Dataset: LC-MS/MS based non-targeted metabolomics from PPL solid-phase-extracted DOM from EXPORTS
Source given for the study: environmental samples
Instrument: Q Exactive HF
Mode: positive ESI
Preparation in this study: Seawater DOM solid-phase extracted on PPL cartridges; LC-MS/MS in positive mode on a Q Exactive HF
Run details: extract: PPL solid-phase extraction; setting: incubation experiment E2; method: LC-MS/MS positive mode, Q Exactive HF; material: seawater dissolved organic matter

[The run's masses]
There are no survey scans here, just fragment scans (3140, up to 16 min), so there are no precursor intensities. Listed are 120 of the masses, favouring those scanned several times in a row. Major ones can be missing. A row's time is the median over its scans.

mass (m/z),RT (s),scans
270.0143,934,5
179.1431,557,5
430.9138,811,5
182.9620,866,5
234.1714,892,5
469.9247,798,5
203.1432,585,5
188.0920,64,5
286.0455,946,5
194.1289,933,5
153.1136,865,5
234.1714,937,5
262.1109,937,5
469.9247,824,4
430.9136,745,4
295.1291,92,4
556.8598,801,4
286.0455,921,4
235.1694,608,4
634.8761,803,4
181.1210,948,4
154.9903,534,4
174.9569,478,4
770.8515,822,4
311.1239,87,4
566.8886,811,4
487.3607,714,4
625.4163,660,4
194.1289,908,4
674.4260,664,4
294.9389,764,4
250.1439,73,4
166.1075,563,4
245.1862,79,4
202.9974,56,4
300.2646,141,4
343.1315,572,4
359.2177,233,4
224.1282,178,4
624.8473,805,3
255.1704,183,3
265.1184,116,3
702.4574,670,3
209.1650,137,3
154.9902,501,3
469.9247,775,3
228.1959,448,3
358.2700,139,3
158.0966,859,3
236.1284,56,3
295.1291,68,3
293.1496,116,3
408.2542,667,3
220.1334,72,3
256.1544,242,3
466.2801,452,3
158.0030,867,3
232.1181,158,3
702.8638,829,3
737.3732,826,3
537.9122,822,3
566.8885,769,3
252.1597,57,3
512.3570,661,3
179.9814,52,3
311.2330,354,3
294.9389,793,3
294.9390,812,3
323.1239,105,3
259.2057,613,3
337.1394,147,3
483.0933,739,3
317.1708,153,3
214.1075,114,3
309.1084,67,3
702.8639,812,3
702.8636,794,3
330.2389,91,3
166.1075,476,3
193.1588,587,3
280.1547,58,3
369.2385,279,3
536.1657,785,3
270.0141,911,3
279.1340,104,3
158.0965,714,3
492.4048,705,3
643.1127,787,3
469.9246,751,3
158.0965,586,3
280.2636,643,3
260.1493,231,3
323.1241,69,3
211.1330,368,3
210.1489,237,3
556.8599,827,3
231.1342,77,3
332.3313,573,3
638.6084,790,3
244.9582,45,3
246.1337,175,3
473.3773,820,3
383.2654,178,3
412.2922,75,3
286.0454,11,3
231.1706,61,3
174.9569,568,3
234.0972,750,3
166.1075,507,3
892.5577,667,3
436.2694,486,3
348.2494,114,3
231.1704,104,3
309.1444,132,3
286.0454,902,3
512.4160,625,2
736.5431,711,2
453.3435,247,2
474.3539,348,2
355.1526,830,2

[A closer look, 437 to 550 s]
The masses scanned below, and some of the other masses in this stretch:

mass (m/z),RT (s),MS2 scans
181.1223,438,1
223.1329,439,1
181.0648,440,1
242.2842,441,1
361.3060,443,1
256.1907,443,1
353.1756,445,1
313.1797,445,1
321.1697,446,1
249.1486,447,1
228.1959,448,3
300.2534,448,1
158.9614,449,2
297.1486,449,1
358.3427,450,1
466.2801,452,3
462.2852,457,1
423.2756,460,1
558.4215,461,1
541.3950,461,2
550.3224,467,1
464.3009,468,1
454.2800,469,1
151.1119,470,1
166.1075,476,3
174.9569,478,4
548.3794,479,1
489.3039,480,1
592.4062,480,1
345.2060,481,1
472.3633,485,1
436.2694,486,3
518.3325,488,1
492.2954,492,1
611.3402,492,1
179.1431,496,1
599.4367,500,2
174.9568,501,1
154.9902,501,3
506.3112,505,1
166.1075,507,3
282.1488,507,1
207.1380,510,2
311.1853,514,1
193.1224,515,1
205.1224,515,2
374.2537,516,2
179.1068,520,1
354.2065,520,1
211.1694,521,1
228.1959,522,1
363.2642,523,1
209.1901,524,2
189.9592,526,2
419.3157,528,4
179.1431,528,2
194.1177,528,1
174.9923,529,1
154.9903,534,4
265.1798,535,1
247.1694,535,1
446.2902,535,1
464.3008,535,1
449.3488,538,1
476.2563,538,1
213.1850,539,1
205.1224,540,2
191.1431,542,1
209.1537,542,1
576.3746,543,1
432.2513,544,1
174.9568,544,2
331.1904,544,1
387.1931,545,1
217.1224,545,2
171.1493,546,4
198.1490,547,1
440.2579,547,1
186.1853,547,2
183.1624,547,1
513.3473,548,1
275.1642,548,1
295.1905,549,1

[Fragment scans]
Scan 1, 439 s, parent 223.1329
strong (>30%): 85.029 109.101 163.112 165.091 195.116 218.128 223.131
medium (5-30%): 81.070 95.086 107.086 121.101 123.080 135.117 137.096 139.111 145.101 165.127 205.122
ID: Mass differences fit H2O to 205.122, C2H4O2 to 163.112. Formula candidates: C13H19O3+, score 0.92. Under C13H19O3+: assigned product ions: 205.122 C13H17O2+, 165.127 C11H17O+, 165.091 C10H13O2+, 163.112 C11H15O+, 145.101 C11H13+, 139.111 C9H15O+, 137.096 C9H13O+, 135.117 C10H15+, 123.080 C8H11O+, 121.101 C9H13+, 109.101 C8H13+, 107.086 C8H11+, 95.086 C7H11+, 85.029 C4H5O2+, 81.070 C6H9+.

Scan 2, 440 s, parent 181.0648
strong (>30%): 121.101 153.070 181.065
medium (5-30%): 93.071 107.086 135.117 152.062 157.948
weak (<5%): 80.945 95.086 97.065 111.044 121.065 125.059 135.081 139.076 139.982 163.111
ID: Best ion formula, uncertain: C13H9O+. A better scan would help confirm this. Estimated probability 0.85.
Peak formulas, by exact mass: 181.065 precursor | 153.070 C12H9+ (loss of CO) | 152.062 C12H8+•
Ranked candidates: 0.16 Fluorenone, O=C1c2ccccc2-c2ccccc21 as [M+H]+ | 0.03 4-phenylbenzoic-acid, O=C(O)c1ccc(-c2ccccc2)cc1 as [M+H-H2O]+ | 0.81 none of these

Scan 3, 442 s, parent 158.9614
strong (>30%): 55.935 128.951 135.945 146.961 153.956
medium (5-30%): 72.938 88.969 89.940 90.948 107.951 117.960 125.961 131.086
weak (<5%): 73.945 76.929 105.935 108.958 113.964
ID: Reads as salt cluster ion. Estimated probability 0.80.

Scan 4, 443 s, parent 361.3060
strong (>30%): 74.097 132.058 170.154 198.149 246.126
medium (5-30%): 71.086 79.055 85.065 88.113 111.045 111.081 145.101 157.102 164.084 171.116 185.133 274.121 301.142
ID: Fragments with one fitting formula: 170.154 C10H20NO+, 157.102 C12H13+, 145.101 C11H13+, 111.081 C7H11O+, 111.045 C6H7O2+, 88.113 C5H14N+, 85.065 C5H9O+, 79.055 C6H7+, 74.097 C4H12N+, 71.086 C5H11+. Formula candidates: C19H41N2O4+, score 0.41.

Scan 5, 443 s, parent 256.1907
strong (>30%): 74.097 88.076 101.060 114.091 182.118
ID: C14H26NO3+; most likely C14H25NO3 as [M+H]+. No structure assigned. Estimated probability 0.89.
Peak formulas, by exact mass: 182.118 C10H16NO2+ (loss of C4H10O) | 114.091 C6H12NO+ | 101.060 C5H9O2+ | 88.076 C4H10NO+ | 74.097 C4H12N+

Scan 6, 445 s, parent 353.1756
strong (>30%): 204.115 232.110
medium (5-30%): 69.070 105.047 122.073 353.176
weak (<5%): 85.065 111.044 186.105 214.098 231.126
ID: C16H31Cl2N2O2+; most likely C16H30Cl2N2O2 as [M+H]+. No structure assigned. Estimated probability 0.88.
Peak formulas, by exact mass: 353.176 precursor | 232.110 C11H19ClNO2+ | 204.115 C10H19ClNO+ | 122.073 C5H13ClN+ | 105.047 C5H10Cl+ | 69.070 C5H9+
Ranked candidates for C16H30Cl2N2O2 [M+H]+: 0.14 O=C(CCCCC(=O)NCCCCCCl)NCCCCCCl (in silico) | 0.86 none of these

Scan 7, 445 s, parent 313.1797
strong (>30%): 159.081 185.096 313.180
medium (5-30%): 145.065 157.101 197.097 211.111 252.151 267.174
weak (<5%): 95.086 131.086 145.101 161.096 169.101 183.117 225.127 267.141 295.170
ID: C20H25O3+; most likely C20H24O3 as [M+H]+. No structure assigned. Estimated probability 0.80. Likely class: Prenol lipids.
Peak formulas, by exact mass: 313.180 precursor | 295.170 C20H23O2+ (loss of H2O) | 267.174 C19H23O+ (loss of CH2O2) | 225.127 C16H17O+ (loss of C4H8O2) | 197.097 C14H13O+ | 185.096 C13H13O+ | 169.101 C13H13+ | 159.081 C11H11O+ | 157.101 C12H13+ | 145.065 C10H9O+ | 131.086 C10H11+
Ranked candidates: 0.09 C=C(C)c1ccc2c(c1)C(=O)CC1C(C)(C(=O)O)CCCC21C as [M+H]+ (in silico) | 0.08 15-Hydroxy-7-oxodehydroabietic acid, CC(C)(O)c1ccc2c(c1)C(=O)CC1C(C)(C(=O)O)CCCC21C as [M+H-H2O]+ | 0.83 none of these

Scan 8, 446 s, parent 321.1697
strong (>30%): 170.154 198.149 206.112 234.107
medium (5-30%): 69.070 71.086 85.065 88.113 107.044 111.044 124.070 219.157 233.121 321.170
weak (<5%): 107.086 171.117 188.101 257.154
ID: Fragments with one fitting formula: 111.044 C6H7O2+, 88.113 C5H14N+, 85.065 C5H9O+, 71.086 C5H11+, 69.070 C5H9+.

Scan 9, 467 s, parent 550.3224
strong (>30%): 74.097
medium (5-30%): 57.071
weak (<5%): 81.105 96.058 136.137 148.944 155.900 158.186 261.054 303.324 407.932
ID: Best ion formula, uncertain: C26H48NO11+. This ion alone may not settle the call. Estimated probability 0.73.
Peak formulas, by exact mass: 74.097 C4H12N+ | 57.071 C4H9+

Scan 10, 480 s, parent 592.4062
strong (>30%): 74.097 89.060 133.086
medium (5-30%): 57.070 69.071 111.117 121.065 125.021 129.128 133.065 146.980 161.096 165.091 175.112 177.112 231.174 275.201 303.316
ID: Best ion formula, uncertain: C30H58NO10+. This spectrum alone may not be enough to confirm it. Estimated probability 0.70.
Peak formulas, by exact mass: 275.201 C18H27O2+ | 177.112 C8H17O4+ | 175.112 C12H15O+ | 165.091 C10H13O2+ | 161.096 C11H13O+ | 133.086 C6H13O3+ | 133.065 C9H9O+ | 129.128 C8H17O+ | 121.065 C8H9O+ | 111.117 C8H15+ | 89.060 C4H9O2+ | 69.071 C5H9+ | 57.070 C4H9+

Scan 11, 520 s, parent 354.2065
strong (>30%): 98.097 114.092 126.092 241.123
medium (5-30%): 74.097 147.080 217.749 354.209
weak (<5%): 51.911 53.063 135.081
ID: The ion is C22H28NO3+. Estimated probability 0.94.
Peak formulas, by exact mass: 354.209 precursor | 241.123 C16H17O2+ | 147.080 C10H11O+ | 126.092 C7H12NO+ | 114.092 C6H12NO+ | 98.097 C6H12N+ | 74.097 C4H12N+

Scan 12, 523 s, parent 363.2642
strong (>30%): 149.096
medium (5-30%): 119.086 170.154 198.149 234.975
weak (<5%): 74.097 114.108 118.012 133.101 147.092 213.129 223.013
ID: C21H35N2O3+; most likely C21H34N2O3 as [M+H]+. No structure assigned. Estimated probability 0.77.
Peak formulas, by exact mass: 170.154 C10H20NO+ | 149.096 C10H13O+ | 147.092 C9H11N2+ | 133.101 C10H13+ | 119.086 C9H11+ | 74.097 C4H12N+
Ranked candidates for C21H34N2O3 [M+H]+: 0.14 COc1ccc(CN2CCN(C3CCOCC3)CC2CCO)c(C)c1C | 0.86 none of these

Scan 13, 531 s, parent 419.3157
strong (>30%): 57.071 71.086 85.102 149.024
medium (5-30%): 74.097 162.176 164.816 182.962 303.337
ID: C26H43O4+; most likely C26H42O4 as [M+H]+. No structure assigned. Estimated probability 0.96. Likely class: Benzene and substituted derivatives.
Peak formulas, by exact mass: 149.024 C8H5O3+ | 85.102 C6H13+ | 71.086 C5H11+ | 57.071 C4H9+

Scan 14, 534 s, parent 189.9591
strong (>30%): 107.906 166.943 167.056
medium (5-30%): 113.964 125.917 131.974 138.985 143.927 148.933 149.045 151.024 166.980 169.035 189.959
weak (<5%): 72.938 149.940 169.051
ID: Reads as inorganic or metal-containing ion. Estimated probability 0.80.

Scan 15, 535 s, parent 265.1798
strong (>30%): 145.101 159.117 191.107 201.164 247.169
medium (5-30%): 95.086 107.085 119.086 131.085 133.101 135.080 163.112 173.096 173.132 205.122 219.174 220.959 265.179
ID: C16H25O3+; most likely C16H24O3 as [M+H]+. No structure assigned. Estimated probability 0.89.
Peak formulas, by exact mass: 265.179 precursor | 247.169 C16H23O2+ (loss of H2O) | 219.174 C15H23O+ (loss of CH2O2) | 201.164 C15H21+ (loss of CH2O2 + H2O) | 191.107 C12H15O2+ (loss of C4H10O) | 173.132 C13H17+ (loss of C3H8O3) | 163.112 C11H15O+ | 159.117 C12H15+ | 145.101 C11H13+ | 135.080 C9H11O+ | 133.101 C10H13+ | 131.085 C10H11+ | 119.086 C9H11+ | 107.085 C8H11+ | 95.086 C7H11+

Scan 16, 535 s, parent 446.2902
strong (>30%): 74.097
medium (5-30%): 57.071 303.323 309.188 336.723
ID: Best ion formula, uncertain: C26H40NO5+. This ion alone may not settle the call. Estimated probability 0.85.
Peak formulas, by exact mass: 74.097 C4H12N+ | 57.071 C4H9+

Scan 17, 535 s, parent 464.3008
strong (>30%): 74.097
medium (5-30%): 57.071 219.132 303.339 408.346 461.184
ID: Best ion formula, uncertain: C26H42NO6+. A better scan would help confirm this. Estimated probability 0.87.
Peak formulas, by exact mass: 57.071 C4H9+

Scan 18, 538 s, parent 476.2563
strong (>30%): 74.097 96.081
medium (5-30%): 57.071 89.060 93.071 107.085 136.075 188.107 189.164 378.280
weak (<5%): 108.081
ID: Fragments with one fitting formula: 107.085 C8H11+, 96.081 C6H10N+, 93.071 C7H9+, 89.060 C4H9O2+, 74.097 C4H12N+, 57.071 C4H9+.

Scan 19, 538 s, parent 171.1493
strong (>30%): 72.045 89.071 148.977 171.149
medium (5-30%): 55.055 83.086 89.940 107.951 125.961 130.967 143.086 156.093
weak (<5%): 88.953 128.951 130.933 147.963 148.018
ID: [M+H]+ of C9H18N2O; best candidate, uncertain: 3-Cyclohexyl-1,1-dimethylurea, CN(C)C(=O)NC1CCCCC1. Estimated probability 0.55.
Peak formulas, by exact mass: 171.149 precursor | 89.071 C3H9N2O+ (loss of C6H10) | 83.086 C6H11+ (loss of C3H8N2O) | 72.045 C3H6NO+ (loss of C6H13N) | 55.055 C4H7+
Ranked candidates for C9H18N2O [M+H]+: 0.55 3-Cyclohexyl-1,1-dimethylurea, CN(C)C(=O)NC1CCCCC1 | 0.45 none of these

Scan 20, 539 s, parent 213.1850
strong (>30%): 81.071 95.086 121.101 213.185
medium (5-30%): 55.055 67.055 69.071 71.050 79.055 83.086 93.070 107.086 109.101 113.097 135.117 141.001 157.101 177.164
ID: C13H25O2+; most likely C13H24O2 as [M+H]+. No structure assigned. Estimated probability 0.90.
Peak formulas, by exact mass: 213.185 precursor | 177.164 C13H21+ (loss of 2 H2O) | 135.117 C10H15+ | 113.097 C7H13O+ | 109.101 C8H13+ | 107.086 C8H11+ | 95.086 C7H11+ | 93.070 C7H9+ | 83.086 C6H11+ | 81.071 C6H9+ | 79.055 C6H7+ | 71.050 C4H7O+ | 69.071 C5H9+ | 67.055 C5H7+ | 55.055 C4H7+

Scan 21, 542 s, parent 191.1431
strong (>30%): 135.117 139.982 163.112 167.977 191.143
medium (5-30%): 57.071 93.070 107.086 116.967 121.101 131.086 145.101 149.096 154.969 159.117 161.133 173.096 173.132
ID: Best ion formula, uncertain: C13H19O+. Estimated probability 0.85.
Peak formulas, by exact mass: 191.143 precursor | 173.132 C13H17+ (loss of H2O) | 163.112 C11H15O+ (loss of C2H4) | 161.133 C12H17+ (loss of CH2O) | 159.117 C12H15+ (loss of CH4O) | 149.096 C10H13O+ (loss of C3H6) | 145.101 C11H13+ (loss of C2H6O) | 135.117 C10H15+ (loss of C3H4O) | 131.086 C10H11+ (loss of C3H8O) | 121.101 C9H13+ (loss of C4H6O) | 107.086 C8H11+ (loss of C5H8O) | 93.070 C7H9+ (loss of C6H10O) | 57.071 C4H9+

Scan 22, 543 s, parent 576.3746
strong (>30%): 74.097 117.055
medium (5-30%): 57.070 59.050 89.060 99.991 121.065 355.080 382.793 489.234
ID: Best ion formula, uncertain: C29H54NO10+. This spectrum alone may not be enough to confirm it. Estimated probability 0.72.
Peak formulas, by exact mass: 121.065 C8H9O+ | 117.055 C5H9O3+ | 89.060 C4H9O2+ | 59.050 C3H7O+ | 57.070 C4H9+

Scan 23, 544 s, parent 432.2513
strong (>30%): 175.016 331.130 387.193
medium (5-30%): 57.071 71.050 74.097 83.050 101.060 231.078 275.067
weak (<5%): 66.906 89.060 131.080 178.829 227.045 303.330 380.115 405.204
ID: Fragments with one fitting formula: 101.060 C5H9O2+, 83.050 C5H7O+, 74.097 C4H12N+, 71.050 C4H7O+, 57.071 C4H9+.

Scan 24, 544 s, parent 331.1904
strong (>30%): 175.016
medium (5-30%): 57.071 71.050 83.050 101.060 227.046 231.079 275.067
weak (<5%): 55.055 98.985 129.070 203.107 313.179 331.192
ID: Best ion formula, uncertain: C20H27O4+. Some main peaks are unassigned, so the spectrum may be mixed.

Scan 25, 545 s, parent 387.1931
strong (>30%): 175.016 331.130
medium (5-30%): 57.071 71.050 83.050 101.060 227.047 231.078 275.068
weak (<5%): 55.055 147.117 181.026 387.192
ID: Best ion formula, uncertain: C21H27N2O5+. Estimated probability 0.75.
Peak formulas, by exact mass: 387.192 precursor | 331.130 C17H19N2O5+ (loss of C4H8) | 275.068 C13H11N2O5+ | 231.078 C12H11N2O3+ | 101.060 C5H9O2+ | 83.050 C5H7O+ | 71.050 C4H7O+ | 57.071 C4H9+

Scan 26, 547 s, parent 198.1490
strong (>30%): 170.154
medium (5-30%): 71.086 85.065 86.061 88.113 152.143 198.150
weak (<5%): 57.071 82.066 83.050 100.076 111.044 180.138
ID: [M+H-H2O]+ of C11H21NO3; a weak lead is 6-oxo-6-(pentylamino)hexanoic acid, CCCCCNC(=O)CCCCC(=O)O or something close to it. Estimated probability 0.51.
Peak formulas, by exact mass: 198.150 precursor | 170.154 C10H20NO+ (loss of CO) | 152.143 C10H18N+ (loss of CH2O2) | 111.044 C6H7O2+ (loss of C5H13N) | 88.113 C5H14N+ | 86.061 C4H8NO+ | 85.065 C5H9O+ | 71.086 C5H11+
Ranked candidates for C11H21NO3 [M+H-H2O]+: 0.24 6-oxo-6-(pentylamino)hexanoic acid, CCCCCNC(=O)CCCCC(=O)O | 0.16 6-(2-methylbutylamino)-6-oxohexanoic acid, CCC(C)CNC(=O)CCCCC(=O)O | 0.05 6-(3-methylbutylamino)-6-oxohexanoic acid, CC(C)CCNC(=O)CCCCC(=O)O | 0.55 none of these

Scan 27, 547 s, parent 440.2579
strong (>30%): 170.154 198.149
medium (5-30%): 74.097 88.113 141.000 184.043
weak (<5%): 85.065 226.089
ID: Formula candidates: C22H38N3O4S+, score 0.70. If right, neutral C22H37N3O4S, [M+H]+. Under C22H38N3O4S+: assigned product ions: 198.149 C11H20NO2+, 184.043 C8H10NO2S+, 170.154 C10H20NO+, 141.000 C6H5O2S+, 88.113 C5H14N+, 74.097 C4H12N+.

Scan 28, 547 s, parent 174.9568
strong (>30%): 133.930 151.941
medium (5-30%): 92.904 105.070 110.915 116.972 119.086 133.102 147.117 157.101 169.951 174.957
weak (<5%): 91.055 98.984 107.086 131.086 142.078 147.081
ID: Reads as inorganic or metal-containing ion. Estimated probability 0.80.

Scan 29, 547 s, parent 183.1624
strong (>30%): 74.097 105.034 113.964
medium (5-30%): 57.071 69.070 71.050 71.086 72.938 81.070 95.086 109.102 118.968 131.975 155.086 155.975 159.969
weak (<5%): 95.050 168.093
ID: Fragments with one fitting formula: 109.102 C8H13+, 74.097 C4H12N+.

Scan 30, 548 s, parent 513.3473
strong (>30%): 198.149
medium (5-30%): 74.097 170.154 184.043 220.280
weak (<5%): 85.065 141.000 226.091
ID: Fragments with one fitting formula: 170.154 C10H20NO+, 74.097 C4H12N+.

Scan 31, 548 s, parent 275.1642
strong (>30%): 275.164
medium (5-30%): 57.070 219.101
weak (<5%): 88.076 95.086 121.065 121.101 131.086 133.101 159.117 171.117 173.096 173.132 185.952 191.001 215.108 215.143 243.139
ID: C17H23O3+; most likely C17H22O3 as [M+H]+. No structure assigned. Estimated probability 0.72.
Peak formulas, by exact mass: 275.164 precursor | 243.139 C16H19O2+ (loss of CH4O) | 219.101 C13H15O3+ (loss of C4H8) | 215.143 C15H19O+ (loss of C2H4O2) | 215.108 C14H15O2+ (loss of C3H8O) | 173.132 C13H17+ | 173.096 C12H13O+ | 171.117 C13H15+ | 159.117 C12H15+ | 133.101 C10H13+ | 131.086 C10H11+ | 121.101 C9H13+ | 121.065 C8H9O+ | 95.086 C7H11+ | 57.070 C4H9+
Ranked candidates for C17H22O3 [M+H]+: 0.10 CCCCc1cc(=O)oc2cc(O)c(C(C)(C)C)cc12 (in silico) | 0.90 none of these

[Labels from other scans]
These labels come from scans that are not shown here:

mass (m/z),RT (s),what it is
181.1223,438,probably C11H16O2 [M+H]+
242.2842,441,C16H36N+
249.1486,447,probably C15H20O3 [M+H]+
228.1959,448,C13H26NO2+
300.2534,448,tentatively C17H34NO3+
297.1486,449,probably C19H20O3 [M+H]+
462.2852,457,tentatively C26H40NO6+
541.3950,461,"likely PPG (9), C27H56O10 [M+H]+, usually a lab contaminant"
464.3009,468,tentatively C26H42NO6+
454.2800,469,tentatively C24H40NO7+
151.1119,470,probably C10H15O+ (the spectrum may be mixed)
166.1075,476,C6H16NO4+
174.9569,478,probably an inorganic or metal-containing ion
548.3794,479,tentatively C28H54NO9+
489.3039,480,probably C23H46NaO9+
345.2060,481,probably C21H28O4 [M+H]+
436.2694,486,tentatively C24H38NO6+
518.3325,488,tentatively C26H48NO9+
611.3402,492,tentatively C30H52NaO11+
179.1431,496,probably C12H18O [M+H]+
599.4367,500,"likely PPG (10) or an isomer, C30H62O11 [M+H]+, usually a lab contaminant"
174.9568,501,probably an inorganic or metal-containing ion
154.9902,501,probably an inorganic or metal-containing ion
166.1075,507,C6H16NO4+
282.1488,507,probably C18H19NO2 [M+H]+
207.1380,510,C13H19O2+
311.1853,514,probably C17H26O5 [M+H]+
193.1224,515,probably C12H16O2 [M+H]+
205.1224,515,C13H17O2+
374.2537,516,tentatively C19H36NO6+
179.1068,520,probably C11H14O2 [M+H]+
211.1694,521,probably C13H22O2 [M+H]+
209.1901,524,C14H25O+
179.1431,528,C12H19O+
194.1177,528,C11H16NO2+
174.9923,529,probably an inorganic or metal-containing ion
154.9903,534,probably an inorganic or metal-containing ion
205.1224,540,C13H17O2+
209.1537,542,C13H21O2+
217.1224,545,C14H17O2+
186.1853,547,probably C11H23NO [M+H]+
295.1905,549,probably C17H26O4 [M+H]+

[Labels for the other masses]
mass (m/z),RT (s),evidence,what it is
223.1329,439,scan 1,unknown
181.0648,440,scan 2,tentatively C13H9O+
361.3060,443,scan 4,unknown
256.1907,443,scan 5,probably C14H25NO3 [M+H]+
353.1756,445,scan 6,probably C16H30Cl2N2O2 [M+H]+
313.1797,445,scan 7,probably C20H24O3 [M+H]+
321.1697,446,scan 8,unknown
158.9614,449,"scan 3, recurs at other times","probably a salt cluster ion (perhaps background, or a peak's tail)"
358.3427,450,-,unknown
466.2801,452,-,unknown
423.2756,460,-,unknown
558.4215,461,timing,"probably [M+NH4]+ of the molecule that gives 541.3950 (likely PPG (9)), usually a lab contaminant"
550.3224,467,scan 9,tentatively C26H48NO11+
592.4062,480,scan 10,tentatively C30H58NO10+
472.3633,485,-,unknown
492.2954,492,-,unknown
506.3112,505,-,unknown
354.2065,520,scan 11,C22H28NO3+
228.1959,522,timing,probably [M+NH4]+ of the molecule that gives 211.1694 (C13H22O2)
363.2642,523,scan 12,probably C21H34N2O3 [M+H]+
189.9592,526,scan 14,probably an inorganic or metal-containing ion
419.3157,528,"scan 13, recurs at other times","probably C26H42O4 [M+H]+ (perhaps background, or a peak's tail)"
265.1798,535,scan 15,probably C16H24O3 [M+H]+
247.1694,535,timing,probably [M+H-H2O]+ of the molecule that gives 265.1798 (C16H24O3)
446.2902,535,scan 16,tentatively C26H40NO5+
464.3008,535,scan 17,tentatively C26H42NO6+
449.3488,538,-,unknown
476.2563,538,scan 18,unknown
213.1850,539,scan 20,probably C13H24O2 [M+H]+
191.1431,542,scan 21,tentatively C13H19O+
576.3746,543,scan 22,tentatively C29H54NO10+
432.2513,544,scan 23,unknown
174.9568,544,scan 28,probably an inorganic or metal-containing ion
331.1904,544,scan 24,tentatively C20H27O4+ (the spectrum may be mixed)
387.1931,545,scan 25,tentatively C21H27N2O5+
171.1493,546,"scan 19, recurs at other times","tentatively 3-Cyclohexyl-1,1-dimethylurea, C9H18N2O [M+H]+ (perhaps background, or a peak's tail)"
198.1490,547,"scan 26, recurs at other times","tentatively 6-oxo-6-(pentylamino)hexanoic acid or an isomer, C11H21NO3 [M+H-H2O]+ (perhaps background, or a peak's tail)"
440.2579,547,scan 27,unknown
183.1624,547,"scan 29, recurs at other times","unknown (perhaps background, or a peak's tail)"
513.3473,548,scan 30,unknown
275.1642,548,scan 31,probably C17H22O3 [M+H]+

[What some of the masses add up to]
- At 461 s, 2 masses probably come from one molecule, likely PPG (9) (C27H56O10), usually a lab contaminant: 541.3950 [M+H]+ and 558.4215 [M+NH4]+.
- At 521 s, 2 masses probably come from one molecule, C13H22O2: 211.1694 [M+H]+ and 228.1959 [M+NH4]+.
- At 535 s, 2 masses probably come from one molecule, C16H24O3: 265.1798 [M+H]+ and 247.1694 [M+H-H2O]+.